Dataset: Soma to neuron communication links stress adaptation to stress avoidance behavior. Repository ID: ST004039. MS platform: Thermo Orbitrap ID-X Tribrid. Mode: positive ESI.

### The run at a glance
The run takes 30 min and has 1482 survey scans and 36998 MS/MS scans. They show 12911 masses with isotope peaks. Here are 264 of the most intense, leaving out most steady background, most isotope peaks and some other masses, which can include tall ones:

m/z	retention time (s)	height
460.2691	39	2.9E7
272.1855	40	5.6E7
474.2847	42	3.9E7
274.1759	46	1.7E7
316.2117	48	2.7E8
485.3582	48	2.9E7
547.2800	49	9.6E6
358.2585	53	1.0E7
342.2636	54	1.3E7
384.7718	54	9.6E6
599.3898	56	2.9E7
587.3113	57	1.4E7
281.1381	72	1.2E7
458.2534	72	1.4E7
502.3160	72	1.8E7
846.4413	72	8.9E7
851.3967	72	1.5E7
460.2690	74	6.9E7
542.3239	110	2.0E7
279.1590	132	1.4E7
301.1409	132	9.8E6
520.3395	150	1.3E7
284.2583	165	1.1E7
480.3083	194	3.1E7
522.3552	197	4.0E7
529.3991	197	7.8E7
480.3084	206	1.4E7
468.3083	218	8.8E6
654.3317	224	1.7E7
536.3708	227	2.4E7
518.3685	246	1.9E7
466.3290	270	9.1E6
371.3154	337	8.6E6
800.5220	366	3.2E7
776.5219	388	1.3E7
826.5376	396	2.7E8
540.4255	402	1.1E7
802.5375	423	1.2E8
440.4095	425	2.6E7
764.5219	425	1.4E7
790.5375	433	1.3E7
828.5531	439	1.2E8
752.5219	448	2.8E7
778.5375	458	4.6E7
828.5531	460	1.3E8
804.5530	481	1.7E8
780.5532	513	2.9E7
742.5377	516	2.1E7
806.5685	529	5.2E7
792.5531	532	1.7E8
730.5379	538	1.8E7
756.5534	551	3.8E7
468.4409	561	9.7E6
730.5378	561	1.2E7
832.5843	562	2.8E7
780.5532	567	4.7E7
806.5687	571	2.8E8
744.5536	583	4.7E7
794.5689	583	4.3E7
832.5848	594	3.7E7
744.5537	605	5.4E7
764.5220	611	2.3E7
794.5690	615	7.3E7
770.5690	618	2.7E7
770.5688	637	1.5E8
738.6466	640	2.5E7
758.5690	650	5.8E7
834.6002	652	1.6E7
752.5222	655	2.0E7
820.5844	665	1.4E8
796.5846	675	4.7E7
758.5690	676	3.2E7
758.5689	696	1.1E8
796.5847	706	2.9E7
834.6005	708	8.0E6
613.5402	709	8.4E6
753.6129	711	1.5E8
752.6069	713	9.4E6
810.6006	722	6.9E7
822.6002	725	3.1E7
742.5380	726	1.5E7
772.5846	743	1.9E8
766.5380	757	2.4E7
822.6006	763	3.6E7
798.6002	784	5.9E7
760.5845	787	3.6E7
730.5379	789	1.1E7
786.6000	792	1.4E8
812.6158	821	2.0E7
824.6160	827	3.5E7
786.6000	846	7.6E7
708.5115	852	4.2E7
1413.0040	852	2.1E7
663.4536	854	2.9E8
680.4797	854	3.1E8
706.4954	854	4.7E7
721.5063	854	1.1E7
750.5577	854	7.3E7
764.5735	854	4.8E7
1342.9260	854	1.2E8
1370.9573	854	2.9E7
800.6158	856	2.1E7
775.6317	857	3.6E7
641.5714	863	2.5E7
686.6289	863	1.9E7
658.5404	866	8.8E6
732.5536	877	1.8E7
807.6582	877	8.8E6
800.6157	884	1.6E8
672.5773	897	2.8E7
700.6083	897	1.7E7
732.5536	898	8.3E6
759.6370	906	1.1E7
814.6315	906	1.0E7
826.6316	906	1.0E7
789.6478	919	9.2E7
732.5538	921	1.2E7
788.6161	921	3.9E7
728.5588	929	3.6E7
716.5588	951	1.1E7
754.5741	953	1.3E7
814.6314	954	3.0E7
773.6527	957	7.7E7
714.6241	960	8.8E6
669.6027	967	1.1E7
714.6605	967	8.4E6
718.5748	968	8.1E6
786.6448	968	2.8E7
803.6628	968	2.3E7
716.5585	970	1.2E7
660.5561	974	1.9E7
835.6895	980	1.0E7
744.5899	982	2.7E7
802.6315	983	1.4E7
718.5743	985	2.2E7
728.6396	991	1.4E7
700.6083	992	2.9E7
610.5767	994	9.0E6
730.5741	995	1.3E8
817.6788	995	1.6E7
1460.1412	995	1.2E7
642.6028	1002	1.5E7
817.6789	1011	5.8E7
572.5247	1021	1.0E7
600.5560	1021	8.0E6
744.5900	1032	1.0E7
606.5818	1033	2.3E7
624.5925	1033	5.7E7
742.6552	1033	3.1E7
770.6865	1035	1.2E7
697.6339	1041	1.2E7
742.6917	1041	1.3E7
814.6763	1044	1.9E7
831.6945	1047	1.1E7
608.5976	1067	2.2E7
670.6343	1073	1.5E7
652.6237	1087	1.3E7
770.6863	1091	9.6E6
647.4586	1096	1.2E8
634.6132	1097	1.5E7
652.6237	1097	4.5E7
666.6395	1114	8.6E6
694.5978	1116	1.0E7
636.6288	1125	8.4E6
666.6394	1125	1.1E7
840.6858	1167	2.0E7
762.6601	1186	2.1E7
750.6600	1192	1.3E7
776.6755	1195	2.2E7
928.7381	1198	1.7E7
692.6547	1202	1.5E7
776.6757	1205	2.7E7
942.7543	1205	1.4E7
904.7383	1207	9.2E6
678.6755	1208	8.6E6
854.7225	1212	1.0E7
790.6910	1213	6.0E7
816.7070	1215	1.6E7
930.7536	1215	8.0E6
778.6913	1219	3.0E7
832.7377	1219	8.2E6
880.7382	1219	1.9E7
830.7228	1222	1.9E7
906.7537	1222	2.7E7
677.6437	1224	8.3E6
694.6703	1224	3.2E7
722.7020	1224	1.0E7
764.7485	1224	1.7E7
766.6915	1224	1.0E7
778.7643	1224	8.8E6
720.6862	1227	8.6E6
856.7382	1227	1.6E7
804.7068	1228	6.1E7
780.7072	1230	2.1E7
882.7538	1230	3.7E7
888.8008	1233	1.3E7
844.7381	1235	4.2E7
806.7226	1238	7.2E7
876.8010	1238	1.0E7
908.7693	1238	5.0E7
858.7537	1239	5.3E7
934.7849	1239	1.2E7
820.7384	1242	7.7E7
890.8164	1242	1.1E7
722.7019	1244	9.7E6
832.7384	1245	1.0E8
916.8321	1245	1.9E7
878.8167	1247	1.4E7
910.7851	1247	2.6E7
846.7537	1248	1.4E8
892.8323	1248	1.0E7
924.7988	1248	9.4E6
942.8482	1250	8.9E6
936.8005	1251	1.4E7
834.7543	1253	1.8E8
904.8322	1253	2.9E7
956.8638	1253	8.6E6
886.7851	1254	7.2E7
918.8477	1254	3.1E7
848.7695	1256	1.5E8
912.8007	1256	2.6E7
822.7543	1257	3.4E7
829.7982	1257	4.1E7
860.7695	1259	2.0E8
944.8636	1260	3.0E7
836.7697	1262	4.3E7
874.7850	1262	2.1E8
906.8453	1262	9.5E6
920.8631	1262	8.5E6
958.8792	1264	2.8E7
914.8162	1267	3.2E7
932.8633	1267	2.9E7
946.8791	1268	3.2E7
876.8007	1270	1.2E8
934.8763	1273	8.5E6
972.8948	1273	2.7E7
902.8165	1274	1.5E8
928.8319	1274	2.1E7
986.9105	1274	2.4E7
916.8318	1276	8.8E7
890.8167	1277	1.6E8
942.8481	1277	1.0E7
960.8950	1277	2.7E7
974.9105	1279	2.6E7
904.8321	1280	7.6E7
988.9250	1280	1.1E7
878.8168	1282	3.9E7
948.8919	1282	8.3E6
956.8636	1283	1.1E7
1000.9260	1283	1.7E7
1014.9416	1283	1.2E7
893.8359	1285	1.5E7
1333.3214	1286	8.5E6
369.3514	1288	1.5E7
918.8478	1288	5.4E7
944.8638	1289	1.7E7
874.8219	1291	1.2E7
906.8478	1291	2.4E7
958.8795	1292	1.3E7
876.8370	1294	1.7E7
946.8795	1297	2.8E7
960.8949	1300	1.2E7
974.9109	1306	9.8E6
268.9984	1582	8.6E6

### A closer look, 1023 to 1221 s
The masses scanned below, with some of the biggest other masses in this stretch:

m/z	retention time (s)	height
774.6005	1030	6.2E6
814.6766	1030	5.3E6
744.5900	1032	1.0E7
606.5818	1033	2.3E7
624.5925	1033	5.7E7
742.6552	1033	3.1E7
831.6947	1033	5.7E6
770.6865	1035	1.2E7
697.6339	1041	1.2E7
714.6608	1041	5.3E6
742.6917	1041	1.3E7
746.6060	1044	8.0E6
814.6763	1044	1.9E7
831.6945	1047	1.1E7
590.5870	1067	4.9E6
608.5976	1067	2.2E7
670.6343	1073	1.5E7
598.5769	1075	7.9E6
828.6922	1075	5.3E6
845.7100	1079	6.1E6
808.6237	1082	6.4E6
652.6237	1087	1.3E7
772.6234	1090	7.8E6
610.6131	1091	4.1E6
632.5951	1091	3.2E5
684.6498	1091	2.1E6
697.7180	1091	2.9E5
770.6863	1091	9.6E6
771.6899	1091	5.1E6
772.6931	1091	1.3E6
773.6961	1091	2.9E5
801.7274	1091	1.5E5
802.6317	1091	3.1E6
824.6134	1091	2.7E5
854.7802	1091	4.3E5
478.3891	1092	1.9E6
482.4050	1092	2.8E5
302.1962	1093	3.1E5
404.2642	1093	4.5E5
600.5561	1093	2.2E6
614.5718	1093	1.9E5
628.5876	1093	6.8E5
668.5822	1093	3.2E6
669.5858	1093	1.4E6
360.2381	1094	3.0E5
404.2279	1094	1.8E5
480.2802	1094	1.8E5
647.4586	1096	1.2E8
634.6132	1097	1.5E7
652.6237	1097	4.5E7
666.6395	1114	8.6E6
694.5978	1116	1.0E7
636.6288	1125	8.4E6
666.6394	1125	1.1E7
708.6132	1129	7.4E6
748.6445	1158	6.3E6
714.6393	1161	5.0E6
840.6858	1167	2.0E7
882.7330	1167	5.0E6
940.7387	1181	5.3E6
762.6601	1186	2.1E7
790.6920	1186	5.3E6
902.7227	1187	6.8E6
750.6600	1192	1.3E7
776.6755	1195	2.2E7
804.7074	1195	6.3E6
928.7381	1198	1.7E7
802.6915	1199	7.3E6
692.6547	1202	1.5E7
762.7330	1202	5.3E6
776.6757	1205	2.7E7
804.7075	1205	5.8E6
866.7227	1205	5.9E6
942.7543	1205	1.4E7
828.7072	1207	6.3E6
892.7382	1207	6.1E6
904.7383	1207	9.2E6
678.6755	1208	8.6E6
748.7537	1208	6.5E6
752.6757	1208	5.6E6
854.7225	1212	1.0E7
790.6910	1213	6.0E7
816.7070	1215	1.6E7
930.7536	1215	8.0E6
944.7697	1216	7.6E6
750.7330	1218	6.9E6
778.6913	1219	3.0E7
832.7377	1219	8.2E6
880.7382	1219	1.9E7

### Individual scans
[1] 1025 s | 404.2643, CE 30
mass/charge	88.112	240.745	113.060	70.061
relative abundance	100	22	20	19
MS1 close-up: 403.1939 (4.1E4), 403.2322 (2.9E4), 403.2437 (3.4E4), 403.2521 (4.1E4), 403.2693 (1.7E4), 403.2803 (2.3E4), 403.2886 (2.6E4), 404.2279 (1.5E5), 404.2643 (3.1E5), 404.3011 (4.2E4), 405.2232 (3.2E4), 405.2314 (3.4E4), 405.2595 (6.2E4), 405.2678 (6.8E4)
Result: Tentative composition C20H38NO7+. A better scan would help confirm this.
Peak formulas, by exact mass: 88.112 C5H14N+; 113.060 C6H9O2+

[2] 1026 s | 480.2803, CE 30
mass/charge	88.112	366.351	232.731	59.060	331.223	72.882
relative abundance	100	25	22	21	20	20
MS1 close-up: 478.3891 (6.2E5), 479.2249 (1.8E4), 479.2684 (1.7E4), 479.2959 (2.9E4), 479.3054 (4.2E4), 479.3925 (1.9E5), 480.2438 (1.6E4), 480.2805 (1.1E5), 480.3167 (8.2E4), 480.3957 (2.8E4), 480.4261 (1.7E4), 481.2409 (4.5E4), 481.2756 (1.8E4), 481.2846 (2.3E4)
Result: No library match. Formula: undetermined. By mass alone: 88.112 C5H14N+, 59.060 C2H7N2+. The spectrum may be mixed.

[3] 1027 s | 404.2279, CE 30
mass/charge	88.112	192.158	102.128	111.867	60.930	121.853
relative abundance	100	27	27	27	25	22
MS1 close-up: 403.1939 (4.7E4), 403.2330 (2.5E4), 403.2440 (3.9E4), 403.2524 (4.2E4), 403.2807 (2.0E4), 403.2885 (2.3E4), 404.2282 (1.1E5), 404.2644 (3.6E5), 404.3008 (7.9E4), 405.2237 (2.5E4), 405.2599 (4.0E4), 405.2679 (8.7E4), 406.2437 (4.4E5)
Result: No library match. Formula: undetermined. By mass alone: 102.128 C6H16N+, 88.112 C5H14N+. The spectrum may be mixed.

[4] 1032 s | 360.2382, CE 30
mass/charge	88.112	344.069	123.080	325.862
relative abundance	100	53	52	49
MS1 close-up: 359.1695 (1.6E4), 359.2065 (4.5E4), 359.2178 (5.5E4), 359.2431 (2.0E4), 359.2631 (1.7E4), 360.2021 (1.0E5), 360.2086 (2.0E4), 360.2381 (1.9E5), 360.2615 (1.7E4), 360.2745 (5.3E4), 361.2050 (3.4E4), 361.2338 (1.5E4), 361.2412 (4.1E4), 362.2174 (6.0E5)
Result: Tentative composition C18H34NO6+. This ion alone may not settle the call. The spectrum may be mixed.
Peak formulas, by exact mass: 88.112 C5H14N+; 123.080 C8H11O+

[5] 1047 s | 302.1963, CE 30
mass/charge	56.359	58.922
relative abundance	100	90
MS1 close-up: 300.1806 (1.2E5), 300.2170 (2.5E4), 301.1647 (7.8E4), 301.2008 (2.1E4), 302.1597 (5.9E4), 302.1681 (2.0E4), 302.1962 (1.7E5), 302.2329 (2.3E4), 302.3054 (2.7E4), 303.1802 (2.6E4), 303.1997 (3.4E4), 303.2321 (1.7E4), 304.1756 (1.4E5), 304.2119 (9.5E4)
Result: Tentative composition C15H28NO5+. A better scan would help confirm this. Much of the strong signal is not assigned to this ion.

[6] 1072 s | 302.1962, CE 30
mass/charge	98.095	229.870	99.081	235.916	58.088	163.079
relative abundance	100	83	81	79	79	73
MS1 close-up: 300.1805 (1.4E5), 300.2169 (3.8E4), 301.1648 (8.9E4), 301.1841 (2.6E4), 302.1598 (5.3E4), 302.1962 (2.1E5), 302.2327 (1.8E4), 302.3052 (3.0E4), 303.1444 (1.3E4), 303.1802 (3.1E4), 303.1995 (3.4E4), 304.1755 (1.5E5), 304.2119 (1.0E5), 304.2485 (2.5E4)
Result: Tentative composition C15H28NO5+. A better scan would help confirm this.

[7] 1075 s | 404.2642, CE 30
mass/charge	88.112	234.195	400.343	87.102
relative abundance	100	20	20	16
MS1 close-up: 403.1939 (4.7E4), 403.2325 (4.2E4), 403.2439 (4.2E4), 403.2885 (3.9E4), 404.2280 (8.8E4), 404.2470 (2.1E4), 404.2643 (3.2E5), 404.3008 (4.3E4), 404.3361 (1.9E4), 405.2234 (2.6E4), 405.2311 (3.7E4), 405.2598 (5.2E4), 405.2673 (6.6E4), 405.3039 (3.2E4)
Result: Tentative composition C20H38NO7+. This ion alone may not settle the call.
Peak formulas, by exact mass: 88.112 C5H14N+

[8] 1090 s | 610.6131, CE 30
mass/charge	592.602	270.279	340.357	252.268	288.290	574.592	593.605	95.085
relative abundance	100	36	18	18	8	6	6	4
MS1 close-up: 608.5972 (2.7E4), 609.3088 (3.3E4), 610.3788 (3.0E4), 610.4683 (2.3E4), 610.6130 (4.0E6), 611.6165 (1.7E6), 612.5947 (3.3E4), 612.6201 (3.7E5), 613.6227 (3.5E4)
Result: C39H80NO3+; most likely C39H79NO3 as [M+H]+. No structure assigned.
Peak formulas, by exact mass: 252.268 C17H34N+; 270.279 C17H36NO+; 288.290 C17H38NO2+; 340.357 C22H46NO+; 574.592 C39H76NO+; 592.602 C39H78NO2+

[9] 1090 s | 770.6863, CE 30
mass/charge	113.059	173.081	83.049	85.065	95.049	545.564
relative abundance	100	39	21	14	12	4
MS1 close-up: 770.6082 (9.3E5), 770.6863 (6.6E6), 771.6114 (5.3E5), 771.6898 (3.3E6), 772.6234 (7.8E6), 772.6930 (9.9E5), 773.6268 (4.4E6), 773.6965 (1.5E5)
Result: C46H92NO7+; most likely C46H88O7 as [M+NH4]+. No structure assigned.
Peak formulas, by exact mass: 83.049 C5H7O+; 85.065 C5H9O+; 95.049 C6H7O+; 113.059 C6H9O2+; 173.081 C8H13O4+

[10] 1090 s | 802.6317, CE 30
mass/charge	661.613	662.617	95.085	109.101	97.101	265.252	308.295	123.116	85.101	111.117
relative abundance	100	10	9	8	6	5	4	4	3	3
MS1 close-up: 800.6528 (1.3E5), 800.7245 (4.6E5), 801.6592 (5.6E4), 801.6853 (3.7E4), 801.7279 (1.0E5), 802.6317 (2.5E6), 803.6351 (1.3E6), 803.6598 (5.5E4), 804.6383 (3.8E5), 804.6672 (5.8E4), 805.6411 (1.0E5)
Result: Fragments are those of a phosphatidylethanolamine. Mass fits PE 40:1, C45H88NO8P, as [M+H]+.
Peak formulas, by exact mass: 95.085 C7H11+; 97.101 C7H13+; 109.101 C8H13+; 265.252 C18H33O+; 308.295 C20H38NO+; 661.613 C43H81O4+

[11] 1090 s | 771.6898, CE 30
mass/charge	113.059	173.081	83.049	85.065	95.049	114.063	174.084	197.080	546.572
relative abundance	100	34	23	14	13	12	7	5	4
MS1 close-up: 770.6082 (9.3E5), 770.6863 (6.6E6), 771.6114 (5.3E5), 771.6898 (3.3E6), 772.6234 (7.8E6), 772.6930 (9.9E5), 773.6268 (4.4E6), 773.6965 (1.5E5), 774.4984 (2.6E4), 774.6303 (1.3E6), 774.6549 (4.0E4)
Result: Tentative composition C46H92NO7+. The selected precursor is its M+1 isotope peak.

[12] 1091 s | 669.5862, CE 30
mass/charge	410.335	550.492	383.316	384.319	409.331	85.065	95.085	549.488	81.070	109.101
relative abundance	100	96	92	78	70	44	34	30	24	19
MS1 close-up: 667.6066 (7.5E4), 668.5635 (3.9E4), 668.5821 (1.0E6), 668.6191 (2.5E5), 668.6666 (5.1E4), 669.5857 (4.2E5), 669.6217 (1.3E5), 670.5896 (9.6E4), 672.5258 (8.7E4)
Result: Ion formula C40H78NO6+; adduct and structure open. The selected precursor is its M+1 isotope peak.

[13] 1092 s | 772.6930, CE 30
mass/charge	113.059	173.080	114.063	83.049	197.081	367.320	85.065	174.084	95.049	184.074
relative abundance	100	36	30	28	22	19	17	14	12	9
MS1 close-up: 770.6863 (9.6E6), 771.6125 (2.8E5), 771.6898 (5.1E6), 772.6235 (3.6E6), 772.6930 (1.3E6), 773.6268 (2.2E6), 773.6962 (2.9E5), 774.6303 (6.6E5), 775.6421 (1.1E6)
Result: Tentative composition C46H92NO7+. The selected precursor is its M+2 isotope peak. The spectrum may be mixed.

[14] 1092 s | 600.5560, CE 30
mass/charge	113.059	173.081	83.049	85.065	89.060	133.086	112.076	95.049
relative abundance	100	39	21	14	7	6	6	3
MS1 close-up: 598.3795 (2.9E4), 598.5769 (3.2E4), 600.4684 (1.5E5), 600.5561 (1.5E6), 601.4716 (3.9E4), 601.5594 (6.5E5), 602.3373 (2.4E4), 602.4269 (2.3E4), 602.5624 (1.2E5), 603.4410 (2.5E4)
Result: Tentative composition C36H74NO5+.
Peak formulas, by exact mass: 83.049 C5H7O+; 85.065 C5H9O+; 113.059 C6H9O2+; 173.081 C8H13O4+

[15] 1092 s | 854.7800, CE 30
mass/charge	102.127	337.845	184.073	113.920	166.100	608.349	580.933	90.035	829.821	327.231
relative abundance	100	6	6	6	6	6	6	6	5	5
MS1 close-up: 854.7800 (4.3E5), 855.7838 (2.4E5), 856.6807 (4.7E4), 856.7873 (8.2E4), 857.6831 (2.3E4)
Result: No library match. Formula: undetermined. By mass alone: 102.127 C6H16N+.

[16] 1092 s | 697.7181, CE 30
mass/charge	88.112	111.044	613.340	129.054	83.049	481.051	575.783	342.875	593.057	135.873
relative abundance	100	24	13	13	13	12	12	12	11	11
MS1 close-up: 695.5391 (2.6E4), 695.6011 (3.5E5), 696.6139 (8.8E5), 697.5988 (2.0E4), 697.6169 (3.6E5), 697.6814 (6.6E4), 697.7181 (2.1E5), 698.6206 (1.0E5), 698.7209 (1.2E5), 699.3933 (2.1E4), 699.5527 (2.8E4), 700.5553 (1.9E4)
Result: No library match. Candidate ion formulas, none certain: C44H93N2O3+ 0.66. Top candidate: [M+H]+ of C44H92N2O3. If C44H93N2O3+: assigned product ions: 129.054 C6H9O3+, 111.044 C6H7O2+, 88.112 C5H14N+, 83.049 C5H7O+. The spectrum may be mixed.

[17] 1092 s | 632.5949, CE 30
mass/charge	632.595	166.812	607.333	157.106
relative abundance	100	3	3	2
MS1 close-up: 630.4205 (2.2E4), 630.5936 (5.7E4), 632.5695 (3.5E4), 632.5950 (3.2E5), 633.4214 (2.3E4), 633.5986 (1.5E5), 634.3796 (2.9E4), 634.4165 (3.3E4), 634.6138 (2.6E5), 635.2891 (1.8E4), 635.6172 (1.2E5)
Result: Elutes with scan 8, and the two masses fit one molecule, C39H79NO3, as [M+H]+ there and [M+Na]+ here. That would make the ion C39H79NNaO3+.

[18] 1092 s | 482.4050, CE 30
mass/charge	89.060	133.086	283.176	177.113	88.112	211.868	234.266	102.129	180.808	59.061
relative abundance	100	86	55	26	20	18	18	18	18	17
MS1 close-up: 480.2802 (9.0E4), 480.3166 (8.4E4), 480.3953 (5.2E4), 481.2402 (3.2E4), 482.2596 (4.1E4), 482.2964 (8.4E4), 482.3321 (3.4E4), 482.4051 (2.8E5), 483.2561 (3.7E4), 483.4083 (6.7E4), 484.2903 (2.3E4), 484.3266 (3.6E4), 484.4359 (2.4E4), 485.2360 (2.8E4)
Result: Ion formula C25H56NO7+; adduct and structure open. A better scan would help confirm this.

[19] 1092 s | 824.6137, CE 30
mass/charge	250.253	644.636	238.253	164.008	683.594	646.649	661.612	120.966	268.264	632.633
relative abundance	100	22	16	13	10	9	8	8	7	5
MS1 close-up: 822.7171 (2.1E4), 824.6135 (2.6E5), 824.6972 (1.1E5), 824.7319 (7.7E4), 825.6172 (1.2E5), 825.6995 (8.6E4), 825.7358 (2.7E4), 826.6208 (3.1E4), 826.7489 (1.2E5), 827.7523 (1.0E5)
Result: Tentative composition C45H88NNaO8P+.
Peak formulas, by exact mass: 164.008 C2H8NNaO4P+; 238.253 C16H32N+; 250.253 C17H32N+; 268.264 C17H34NO+; 632.633 C42H82NO2+; 646.649 C43H84NO2+; 661.612 C43H81O4+; 683.594 C43H80NaO4+

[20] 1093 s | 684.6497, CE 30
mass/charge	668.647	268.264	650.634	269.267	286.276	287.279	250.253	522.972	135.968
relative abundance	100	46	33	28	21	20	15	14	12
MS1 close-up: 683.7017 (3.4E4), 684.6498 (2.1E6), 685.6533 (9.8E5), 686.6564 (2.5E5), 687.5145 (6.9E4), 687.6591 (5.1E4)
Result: Tentative composition C42H86NO5+. Much of the strong signal is not assigned to this ion.

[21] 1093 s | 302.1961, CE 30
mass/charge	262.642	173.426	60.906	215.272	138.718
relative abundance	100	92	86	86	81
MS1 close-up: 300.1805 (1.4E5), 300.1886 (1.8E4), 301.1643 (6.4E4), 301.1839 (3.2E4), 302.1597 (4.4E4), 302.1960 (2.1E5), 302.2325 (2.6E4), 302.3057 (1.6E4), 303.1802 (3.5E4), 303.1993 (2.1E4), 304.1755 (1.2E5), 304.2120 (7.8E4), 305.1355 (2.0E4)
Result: Tentative composition C15H28NO5+. A better scan would help confirm this. Much of the strong signal is not assigned to this ion.

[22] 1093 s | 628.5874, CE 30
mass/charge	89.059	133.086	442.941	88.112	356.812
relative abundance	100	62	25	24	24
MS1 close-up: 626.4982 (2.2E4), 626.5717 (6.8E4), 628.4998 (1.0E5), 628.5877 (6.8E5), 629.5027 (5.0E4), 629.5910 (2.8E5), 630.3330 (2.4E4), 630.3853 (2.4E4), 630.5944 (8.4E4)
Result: Ion formula C38H78NO5+; adduct and structure open.

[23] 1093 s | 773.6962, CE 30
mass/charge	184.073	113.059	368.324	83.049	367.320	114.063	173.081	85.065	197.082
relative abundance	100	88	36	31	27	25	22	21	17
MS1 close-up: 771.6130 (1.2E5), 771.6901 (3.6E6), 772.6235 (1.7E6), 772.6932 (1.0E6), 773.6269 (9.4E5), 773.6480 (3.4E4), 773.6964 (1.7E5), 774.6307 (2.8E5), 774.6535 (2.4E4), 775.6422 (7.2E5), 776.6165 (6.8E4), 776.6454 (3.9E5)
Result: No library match. Formula: undetermined. By mass alone: 173.081 C9H9N4+, 113.059 C6H9O2+, 85.065 C5H9O+, 83.049 C5H7O+. The spectrum may be mixed.

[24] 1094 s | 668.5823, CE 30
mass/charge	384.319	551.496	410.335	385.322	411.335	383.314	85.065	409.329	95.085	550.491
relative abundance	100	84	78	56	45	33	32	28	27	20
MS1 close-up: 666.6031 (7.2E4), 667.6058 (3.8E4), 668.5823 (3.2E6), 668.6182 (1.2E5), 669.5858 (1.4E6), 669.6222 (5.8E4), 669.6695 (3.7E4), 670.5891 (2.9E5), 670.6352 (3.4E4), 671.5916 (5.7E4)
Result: Ion formula C40H78NO6+; adduct and structure open. A better scan would help confirm this.

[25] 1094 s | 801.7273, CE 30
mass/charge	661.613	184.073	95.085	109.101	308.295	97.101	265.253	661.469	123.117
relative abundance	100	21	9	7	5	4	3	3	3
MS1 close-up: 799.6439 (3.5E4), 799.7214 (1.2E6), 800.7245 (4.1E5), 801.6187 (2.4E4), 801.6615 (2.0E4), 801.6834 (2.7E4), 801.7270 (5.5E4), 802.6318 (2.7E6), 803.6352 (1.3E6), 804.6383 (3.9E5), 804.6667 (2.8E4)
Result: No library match. Formula: undetermined. By mass alone: 109.101 C8H13+, 95.085 C7H11+. The spectrum may be mixed.

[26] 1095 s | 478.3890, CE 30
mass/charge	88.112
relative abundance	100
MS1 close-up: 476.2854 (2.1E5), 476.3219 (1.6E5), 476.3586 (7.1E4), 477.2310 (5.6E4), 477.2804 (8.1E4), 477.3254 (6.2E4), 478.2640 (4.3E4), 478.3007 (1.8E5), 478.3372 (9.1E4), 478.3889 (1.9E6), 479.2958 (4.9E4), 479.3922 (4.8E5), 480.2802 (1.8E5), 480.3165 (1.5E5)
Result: Ion formula C29H52NO4+; adduct and structure open.
Peak formulas, by exact mass: 88.112 C5H14N+

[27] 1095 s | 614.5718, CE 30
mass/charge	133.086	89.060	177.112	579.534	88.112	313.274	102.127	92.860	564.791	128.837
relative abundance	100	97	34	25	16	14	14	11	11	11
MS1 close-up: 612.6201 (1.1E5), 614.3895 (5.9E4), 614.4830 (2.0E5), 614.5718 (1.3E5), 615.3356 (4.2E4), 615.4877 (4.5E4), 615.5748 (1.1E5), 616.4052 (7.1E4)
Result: Tentative composition C37H76NO5+. The spectrum may be mixed.
Peak formulas, by exact mass: 313.274 C19H37O3+; 579.534 C37H71O4+

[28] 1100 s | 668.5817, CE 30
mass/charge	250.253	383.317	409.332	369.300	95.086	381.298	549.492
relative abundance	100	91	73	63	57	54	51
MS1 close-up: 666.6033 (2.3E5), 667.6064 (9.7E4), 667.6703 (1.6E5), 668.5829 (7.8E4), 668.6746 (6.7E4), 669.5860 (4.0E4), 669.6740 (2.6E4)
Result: Ion formula C40H78NO6+; adduct and structure open. Class: Glycerolipids.
Peak formulas, by exact mass: 95.086 C7H11+; 250.253 C17H32N+; 369.300 C22H41O4+; 381.298 C23H41O4+

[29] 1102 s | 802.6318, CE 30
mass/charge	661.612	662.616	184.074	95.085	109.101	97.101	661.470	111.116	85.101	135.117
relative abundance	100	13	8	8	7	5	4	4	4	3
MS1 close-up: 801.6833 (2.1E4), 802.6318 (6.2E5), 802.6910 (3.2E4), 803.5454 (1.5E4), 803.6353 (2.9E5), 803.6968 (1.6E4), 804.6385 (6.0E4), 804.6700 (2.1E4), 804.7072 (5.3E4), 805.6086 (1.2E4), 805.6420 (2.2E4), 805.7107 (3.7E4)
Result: Ion formula C45H89NO8P+; adduct and structure open. Class: Glycerophospholipids.
Peak formulas, by exact mass: 95.085 C7H11+; 97.101 C7H13+; 109.101 C8H13+; 184.074 C5H15NO4P+; 661.612 C43H81O4+

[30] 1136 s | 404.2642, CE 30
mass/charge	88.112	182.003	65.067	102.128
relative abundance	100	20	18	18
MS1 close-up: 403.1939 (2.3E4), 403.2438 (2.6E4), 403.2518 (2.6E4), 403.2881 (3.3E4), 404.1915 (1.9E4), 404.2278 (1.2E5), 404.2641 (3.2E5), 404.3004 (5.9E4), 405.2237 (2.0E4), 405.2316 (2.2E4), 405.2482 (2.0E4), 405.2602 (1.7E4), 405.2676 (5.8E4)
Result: Tentative composition C20H38NO7+. A better scan would help confirm this.
Peak formulas, by exact mass: 88.112 C5H14N+; 102.128 C6H16N+

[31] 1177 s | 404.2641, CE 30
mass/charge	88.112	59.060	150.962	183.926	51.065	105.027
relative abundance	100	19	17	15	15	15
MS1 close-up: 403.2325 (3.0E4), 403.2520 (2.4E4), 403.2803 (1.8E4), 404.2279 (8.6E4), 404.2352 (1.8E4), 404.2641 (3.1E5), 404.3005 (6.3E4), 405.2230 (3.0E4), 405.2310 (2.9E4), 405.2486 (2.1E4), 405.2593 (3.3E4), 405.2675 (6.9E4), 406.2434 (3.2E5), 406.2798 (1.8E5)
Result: Tentative composition C20H38NO7+. A better scan would help confirm this.
Peak formulas, by exact mass: 88.112 C5H14N+

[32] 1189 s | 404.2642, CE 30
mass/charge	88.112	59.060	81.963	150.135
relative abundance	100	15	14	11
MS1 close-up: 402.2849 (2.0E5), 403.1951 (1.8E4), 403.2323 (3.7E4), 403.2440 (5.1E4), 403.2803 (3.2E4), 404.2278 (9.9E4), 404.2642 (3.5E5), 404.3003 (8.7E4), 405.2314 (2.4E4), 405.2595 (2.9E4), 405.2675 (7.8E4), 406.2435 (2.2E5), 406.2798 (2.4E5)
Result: Tentative composition C20H38NO7+. A better scan would help confirm this.
Peak formulas, by exact mass: 88.112 C5H14N+

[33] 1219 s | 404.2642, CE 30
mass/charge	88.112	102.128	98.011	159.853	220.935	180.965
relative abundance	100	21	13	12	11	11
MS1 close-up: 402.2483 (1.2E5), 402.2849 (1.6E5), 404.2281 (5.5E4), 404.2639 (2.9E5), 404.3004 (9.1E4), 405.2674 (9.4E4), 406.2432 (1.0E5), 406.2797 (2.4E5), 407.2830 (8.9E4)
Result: Tentative composition C20H38NO7+. A better scan would help confirm this.
Peak formulas, by exact mass: 88.112 C5H14N+; 102.128 C6H16N+

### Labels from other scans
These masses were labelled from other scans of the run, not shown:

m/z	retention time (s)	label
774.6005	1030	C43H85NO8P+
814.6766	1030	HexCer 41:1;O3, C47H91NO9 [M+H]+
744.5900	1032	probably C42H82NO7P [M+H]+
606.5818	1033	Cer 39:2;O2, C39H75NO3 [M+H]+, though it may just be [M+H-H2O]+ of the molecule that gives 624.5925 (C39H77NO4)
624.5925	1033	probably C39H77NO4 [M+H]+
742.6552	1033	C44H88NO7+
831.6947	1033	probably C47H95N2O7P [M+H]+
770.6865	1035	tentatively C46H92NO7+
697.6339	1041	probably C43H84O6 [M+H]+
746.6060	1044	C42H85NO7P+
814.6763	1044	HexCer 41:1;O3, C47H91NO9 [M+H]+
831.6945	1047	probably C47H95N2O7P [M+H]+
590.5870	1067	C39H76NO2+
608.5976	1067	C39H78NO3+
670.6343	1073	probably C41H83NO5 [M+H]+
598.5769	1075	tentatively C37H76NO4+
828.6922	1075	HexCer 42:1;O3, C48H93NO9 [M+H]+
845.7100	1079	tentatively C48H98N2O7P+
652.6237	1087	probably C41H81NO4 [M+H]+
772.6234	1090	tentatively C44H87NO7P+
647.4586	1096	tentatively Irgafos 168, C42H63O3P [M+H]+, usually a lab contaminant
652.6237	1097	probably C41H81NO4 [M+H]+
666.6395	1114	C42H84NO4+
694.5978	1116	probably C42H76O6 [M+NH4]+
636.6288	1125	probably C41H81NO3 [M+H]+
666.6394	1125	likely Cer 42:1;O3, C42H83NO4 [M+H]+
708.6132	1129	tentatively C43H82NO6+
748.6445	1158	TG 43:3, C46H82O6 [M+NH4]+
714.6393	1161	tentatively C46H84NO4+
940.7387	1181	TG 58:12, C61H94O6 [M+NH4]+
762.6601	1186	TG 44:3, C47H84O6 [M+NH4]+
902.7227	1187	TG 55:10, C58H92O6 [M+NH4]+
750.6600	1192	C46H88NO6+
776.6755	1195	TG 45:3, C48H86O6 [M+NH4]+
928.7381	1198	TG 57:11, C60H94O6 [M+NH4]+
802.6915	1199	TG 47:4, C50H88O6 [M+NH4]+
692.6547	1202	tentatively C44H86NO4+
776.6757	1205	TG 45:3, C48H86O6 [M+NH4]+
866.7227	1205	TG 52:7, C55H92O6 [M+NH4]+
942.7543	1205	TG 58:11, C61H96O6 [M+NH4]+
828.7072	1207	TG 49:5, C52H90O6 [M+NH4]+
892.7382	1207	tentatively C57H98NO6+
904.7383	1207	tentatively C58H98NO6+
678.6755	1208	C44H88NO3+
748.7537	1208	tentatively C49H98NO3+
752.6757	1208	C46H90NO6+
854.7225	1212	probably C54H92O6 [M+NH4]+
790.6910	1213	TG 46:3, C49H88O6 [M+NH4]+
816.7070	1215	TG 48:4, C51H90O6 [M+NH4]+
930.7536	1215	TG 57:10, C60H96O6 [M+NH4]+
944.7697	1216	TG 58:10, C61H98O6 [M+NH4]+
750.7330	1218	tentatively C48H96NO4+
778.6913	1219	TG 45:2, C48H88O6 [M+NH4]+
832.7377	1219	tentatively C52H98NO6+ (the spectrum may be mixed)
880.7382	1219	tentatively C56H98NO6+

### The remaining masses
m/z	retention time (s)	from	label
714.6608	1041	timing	probably [M+NH4]+ of the molecule that gives 697.6339 (C43H84O6)
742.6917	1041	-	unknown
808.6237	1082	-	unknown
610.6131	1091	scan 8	probably C39H79NO3 [M+H]+
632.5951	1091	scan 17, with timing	probably [M+Na]+ of the molecule that gives 610.6131 (C39H79NO3)
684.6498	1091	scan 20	tentatively C42H86NO5+ (the spectrum may be mixed)
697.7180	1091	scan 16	unknown
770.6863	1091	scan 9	probably C46H88O7 [M+NH4]+
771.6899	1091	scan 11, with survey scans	probably an isotope peak of 770.6863
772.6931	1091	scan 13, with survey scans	probably an isotope peak of 770.6863
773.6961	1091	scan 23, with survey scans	probably an isotope peak of 770.6863
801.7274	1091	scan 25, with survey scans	probably an isotope peak of 798.7178
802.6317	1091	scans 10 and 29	PE 40:1, C45H88NO8P [M+H]+
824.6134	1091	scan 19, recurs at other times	tentatively C45H88NNaO8P+ (perhaps background, or a peak's tail)
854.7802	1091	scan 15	unknown
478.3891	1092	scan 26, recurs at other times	C29H52NO4+ (perhaps background, or a peak's tail)
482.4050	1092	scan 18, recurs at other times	probably C25H56NO7+ (perhaps background, or a peak's tail)
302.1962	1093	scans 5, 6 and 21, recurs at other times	tentatively C15H28NO5+ (the spectrum may be mixed) (perhaps background, or a peak's tail)
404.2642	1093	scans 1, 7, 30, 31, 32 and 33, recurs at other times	tentatively C20H38NO7+ (perhaps background, or a peak's tail)
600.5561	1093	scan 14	tentatively C36H74NO5+
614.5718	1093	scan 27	tentatively C37H76NO5+ (the spectrum may be mixed)
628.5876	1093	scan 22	C38H78NO5+
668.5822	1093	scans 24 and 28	probably C40H78NO6+
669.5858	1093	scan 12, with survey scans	probably an isotope peak of 668.5822
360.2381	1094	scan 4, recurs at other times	tentatively C18H34NO6+ (the spectrum may be mixed) (perhaps background, or a peak's tail)
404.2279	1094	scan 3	unknown
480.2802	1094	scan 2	unknown
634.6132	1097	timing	probably [M+H-H2O]+ of the molecule that gives 652.6237 (C41H81NO4)
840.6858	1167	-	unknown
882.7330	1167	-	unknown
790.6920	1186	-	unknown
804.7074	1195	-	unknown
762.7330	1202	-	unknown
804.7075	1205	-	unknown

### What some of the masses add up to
- At 1041 s, 2 masses probably come from one molecule, C43H84O6: 697.6339 [M+H]+ and 714.6608 [M+NH4]+.
- At 1091 s, 2 masses probably come from one molecule, C39H79NO3: 610.6131 [M+H]+ and 632.5951 [M+Na]+.
- At 1097 s, 2 masses probably come from one molecule, C41H81NO4: 652.6237 [M+H]+ and 634.6132 [M+H-H2O]+.